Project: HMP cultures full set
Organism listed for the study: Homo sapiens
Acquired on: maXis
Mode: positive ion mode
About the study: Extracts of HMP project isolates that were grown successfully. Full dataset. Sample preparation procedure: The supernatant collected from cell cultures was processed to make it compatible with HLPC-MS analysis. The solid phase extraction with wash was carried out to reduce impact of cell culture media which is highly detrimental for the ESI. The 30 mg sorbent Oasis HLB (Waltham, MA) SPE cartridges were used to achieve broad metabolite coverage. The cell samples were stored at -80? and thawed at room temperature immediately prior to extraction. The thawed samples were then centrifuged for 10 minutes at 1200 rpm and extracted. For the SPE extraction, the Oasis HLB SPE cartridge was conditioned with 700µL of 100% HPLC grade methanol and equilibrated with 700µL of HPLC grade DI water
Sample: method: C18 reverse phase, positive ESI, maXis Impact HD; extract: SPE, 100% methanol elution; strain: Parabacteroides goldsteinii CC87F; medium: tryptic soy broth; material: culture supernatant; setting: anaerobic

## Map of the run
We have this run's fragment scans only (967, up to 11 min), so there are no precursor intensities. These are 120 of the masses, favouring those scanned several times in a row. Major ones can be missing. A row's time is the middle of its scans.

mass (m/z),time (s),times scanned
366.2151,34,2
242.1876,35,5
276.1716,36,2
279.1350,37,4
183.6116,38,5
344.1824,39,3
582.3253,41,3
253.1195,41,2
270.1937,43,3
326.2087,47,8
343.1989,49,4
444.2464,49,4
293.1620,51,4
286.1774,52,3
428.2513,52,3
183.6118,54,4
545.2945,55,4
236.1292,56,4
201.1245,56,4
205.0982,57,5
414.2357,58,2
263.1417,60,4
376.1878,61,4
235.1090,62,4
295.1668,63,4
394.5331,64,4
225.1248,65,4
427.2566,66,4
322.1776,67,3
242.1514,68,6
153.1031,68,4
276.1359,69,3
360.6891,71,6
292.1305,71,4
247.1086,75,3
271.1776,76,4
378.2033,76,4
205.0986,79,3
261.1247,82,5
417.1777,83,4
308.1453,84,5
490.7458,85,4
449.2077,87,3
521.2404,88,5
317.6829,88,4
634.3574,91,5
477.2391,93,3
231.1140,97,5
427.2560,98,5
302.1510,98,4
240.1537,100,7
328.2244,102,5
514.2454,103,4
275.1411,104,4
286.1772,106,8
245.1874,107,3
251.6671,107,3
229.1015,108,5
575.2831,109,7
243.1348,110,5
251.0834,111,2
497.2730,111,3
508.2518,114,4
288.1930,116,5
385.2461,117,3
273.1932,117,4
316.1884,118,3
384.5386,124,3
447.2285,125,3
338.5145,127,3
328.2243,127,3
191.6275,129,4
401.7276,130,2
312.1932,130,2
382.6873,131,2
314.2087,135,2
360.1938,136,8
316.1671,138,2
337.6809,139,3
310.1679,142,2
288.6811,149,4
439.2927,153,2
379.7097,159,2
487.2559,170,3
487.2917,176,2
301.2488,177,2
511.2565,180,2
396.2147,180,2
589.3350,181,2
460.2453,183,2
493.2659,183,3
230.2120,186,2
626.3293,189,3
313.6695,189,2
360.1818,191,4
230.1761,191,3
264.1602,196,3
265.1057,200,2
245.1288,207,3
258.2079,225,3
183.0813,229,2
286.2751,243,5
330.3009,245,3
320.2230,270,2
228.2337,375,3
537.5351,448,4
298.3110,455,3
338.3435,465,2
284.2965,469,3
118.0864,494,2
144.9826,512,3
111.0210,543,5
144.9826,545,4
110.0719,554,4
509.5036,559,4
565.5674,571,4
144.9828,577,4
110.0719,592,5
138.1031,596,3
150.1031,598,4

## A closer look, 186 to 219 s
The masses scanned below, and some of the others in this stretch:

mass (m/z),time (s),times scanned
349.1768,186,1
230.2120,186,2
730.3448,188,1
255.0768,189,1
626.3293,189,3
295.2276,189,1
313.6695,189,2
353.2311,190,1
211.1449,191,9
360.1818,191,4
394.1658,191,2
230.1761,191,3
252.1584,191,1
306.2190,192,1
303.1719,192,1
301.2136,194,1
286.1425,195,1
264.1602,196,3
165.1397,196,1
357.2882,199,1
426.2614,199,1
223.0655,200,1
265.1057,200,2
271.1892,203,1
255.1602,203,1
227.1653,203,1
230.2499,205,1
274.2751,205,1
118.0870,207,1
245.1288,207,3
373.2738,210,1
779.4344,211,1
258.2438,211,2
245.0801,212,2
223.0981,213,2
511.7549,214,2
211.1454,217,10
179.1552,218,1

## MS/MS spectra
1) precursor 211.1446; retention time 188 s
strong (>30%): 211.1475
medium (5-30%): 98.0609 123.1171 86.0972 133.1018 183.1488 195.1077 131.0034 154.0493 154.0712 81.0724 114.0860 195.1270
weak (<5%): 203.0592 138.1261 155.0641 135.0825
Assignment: Precursor loses CO to 183.1488. Fragments with one fitting formula: 133.1018 C10H13+, 123.1171 C9H15+, 98.0609 C5H8NO+, 86.0972 C5H12N+. Possible markers: 86.0972 (leucine or isoleucine immonium). Formula candidates: C11H19N2O2+, score 0.28.

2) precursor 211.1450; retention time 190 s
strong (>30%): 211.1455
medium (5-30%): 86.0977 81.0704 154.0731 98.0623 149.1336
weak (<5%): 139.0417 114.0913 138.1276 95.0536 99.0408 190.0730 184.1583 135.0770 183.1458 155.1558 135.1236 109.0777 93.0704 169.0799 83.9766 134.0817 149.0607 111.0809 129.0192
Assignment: Ion formula C11H19N2O2+; adduct and structure open.

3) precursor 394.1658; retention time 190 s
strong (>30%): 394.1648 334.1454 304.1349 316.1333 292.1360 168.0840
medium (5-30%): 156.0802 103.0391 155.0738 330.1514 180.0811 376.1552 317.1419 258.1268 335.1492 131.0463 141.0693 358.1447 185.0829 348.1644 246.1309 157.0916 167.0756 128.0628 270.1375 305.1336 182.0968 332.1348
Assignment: Precursor loses H2O to 376.1552, 2 H2O to 358.1447, C2H4O2 to 334.1454. Ion formula probably C23H24NO5+.

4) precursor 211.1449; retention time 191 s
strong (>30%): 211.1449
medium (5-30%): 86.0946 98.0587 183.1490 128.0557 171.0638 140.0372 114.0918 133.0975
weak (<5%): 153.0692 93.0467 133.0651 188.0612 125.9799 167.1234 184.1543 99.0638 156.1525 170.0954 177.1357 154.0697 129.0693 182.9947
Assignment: Precursor loses CO to 183.1490, C6H6 to 133.0975. Ion formula C11H19N2O2+; adduct and structure open.

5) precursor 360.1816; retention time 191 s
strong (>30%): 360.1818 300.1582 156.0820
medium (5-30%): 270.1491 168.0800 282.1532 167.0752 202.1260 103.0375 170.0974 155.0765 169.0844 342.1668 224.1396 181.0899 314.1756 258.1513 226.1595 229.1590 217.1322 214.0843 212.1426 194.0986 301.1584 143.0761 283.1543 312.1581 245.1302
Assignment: Precursor loses CH2O2 to 314.1756. Ion formula probably C20H26NO5+. This scan alone may not settle the call.

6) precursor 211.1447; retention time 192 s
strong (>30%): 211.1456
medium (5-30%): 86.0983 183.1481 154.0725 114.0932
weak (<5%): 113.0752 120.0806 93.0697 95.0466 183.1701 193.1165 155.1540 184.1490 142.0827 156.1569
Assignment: Precursor loses C3H9NO2 to 120.0806. Ion formula probably C11H19N2O2+.

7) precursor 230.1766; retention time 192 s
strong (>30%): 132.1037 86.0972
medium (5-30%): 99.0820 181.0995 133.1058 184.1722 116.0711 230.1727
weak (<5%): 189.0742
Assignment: Ion formula C12H24NO3+; adduct and structure open. This scan alone may not settle the call. Some main peaks are unassigned, so the spectrum may be mixed.

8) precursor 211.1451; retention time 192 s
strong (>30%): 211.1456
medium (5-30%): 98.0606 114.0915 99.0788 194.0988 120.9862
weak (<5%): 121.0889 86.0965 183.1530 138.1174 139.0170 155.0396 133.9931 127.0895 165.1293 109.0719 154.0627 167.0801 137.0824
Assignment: Ion C11H19N2O2+, likely [M+H]+ of C11H18N2O2; structure open.

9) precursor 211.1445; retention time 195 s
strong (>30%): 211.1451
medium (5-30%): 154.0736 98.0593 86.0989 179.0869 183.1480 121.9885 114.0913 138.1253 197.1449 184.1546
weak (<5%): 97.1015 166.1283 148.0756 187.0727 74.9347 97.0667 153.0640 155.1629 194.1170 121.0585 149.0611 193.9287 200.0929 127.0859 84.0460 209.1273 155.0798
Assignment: Precursor loses NH3 to 194.1170. [M+H]+ of C11H18N2O2; a weak lead is Cyclo(proline-leucine), CC(C)CC1NC(=O)C2CCCN2C1=O or something close to it.

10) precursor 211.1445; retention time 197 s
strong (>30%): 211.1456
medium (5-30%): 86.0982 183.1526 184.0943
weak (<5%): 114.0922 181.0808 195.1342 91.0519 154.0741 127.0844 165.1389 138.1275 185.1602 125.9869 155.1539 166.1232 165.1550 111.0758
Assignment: Precursor loses CH3NO to 166.1232, CH2O2 to 165.1389. Ion formula C11H19N2O2+; adduct and structure open.

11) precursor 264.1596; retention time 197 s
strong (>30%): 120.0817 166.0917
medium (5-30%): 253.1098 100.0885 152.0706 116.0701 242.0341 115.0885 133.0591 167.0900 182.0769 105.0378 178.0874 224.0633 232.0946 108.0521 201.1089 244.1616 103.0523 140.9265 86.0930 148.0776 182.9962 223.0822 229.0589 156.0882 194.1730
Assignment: [M+H]+ of C15H21NO3; a weak lead is Phe-C6:0, CCCCCC(=O)NC(Cc1ccccc1)C(=O)O or something close to it. Some main peaks are unassigned, so the spectrum may be mixed.

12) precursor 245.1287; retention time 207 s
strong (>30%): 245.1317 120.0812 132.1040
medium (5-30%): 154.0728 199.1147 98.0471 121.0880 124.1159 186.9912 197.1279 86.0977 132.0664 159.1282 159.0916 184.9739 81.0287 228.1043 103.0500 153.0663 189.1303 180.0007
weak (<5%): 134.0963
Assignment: Precursor loses C3H2O3 to 159.1282. Fragments with one fitting formula: 159.0916 C10H11N2+, 153.0663 C7H9N2O2+, 134.0963 C9H12N+, 120.0812 C8H10N+. Possible markers: 159.0916 (tryptophan immonium), 120.0812 (phenylalanine immonium).

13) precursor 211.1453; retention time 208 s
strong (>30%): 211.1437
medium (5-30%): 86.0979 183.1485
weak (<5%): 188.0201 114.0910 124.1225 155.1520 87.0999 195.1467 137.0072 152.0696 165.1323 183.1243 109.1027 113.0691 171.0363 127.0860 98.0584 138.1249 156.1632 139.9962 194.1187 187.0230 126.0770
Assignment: Precursor loses NH3 to 194.1187. Ion formula C11H19N2O2+; adduct and structure open.

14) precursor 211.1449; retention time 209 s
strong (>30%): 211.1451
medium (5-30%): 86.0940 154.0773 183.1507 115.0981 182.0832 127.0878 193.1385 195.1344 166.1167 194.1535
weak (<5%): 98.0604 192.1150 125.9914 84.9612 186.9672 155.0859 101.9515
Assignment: Precursor loses CO to 183.1507. Ion C11H19N2O2+, likely [M+H]+ of C11H18N2O2; structure open.

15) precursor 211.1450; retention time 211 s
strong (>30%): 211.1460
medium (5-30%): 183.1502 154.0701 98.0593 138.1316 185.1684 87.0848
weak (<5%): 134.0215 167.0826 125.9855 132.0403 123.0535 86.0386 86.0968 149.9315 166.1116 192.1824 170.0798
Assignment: Precursor loses CO to 183.1502. [M+H]+ of C11H18N2O2; a weak lead is Cyclo(proline-leucine), CC(C)CC1NC(=O)C2CCCN2C1=O or something close to it.

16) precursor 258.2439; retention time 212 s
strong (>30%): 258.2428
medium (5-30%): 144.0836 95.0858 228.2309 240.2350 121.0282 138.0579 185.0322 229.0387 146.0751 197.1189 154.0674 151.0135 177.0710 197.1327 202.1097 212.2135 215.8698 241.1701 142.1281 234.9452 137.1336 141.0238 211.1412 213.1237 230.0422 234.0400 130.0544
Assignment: Ion formula probably C15H32NO2+.

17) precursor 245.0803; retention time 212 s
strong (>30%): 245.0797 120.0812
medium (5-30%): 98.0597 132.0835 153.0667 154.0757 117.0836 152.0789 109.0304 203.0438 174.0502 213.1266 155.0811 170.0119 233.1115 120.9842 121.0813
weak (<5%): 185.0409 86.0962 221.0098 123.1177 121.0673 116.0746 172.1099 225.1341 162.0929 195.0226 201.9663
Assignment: Fragments with one fitting formula: 86.0962 C5H12N+.

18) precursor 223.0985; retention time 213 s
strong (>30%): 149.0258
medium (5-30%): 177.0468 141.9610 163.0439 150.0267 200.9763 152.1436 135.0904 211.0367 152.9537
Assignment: Ion formula probably C12H15O4+. This scan alone may not settle the call. Some main peaks are unassigned, so the spectrum may be mixed.

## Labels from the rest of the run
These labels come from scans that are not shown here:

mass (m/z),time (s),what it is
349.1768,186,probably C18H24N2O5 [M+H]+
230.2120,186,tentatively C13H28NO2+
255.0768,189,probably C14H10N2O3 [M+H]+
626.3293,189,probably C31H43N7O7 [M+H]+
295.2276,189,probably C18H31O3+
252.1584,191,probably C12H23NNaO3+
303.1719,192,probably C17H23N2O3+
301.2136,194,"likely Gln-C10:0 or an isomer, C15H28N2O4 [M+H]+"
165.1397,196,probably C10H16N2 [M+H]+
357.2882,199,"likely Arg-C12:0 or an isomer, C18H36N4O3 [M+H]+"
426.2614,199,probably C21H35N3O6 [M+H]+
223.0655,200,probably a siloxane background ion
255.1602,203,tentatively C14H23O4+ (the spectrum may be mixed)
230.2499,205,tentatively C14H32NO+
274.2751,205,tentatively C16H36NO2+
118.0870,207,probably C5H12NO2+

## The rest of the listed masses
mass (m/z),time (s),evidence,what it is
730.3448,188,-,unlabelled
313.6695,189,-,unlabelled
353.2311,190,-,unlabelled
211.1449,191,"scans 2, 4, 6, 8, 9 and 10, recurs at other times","tentatively Cyclo(proline-leucine) or an isomer, C11H18N2O2 [M+H]+ (perhaps background, or a peak's tail)"
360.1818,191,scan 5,tentatively C20H26NO5+
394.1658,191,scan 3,tentatively C23H24NO5+
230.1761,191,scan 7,probably C12H24NO3+ (the spectrum may be mixed)
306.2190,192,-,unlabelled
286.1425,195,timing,probably [M+Na]+ of the molecule that gives 264.1602 (tentatively Phe-C6:0 or an isomer)
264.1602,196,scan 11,"tentatively Phe-C6:0 or an isomer, C15H21NO3 [M+H]+ (the spectrum may be mixed)"
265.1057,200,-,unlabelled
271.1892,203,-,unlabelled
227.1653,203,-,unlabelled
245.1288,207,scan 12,unlabelled
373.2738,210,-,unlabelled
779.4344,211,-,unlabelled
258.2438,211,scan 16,tentatively C15H32NO2+
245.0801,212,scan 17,unlabelled
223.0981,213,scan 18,tentatively C12H15O4+ (the spectrum may be mixed)
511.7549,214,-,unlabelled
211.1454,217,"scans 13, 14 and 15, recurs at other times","tentatively Cyclo(proline-leucine) or an isomer, C11H18N2O2 [M+H]+ (perhaps background, or a peak's tail)"
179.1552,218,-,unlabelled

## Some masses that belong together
- At 196 s, 2 masses probably come from one molecule, tentatively Phe-C6:0 or an isomer (C15H21NO3): 264.1602 [M+H]+ and 286.1425 [M+Na]+.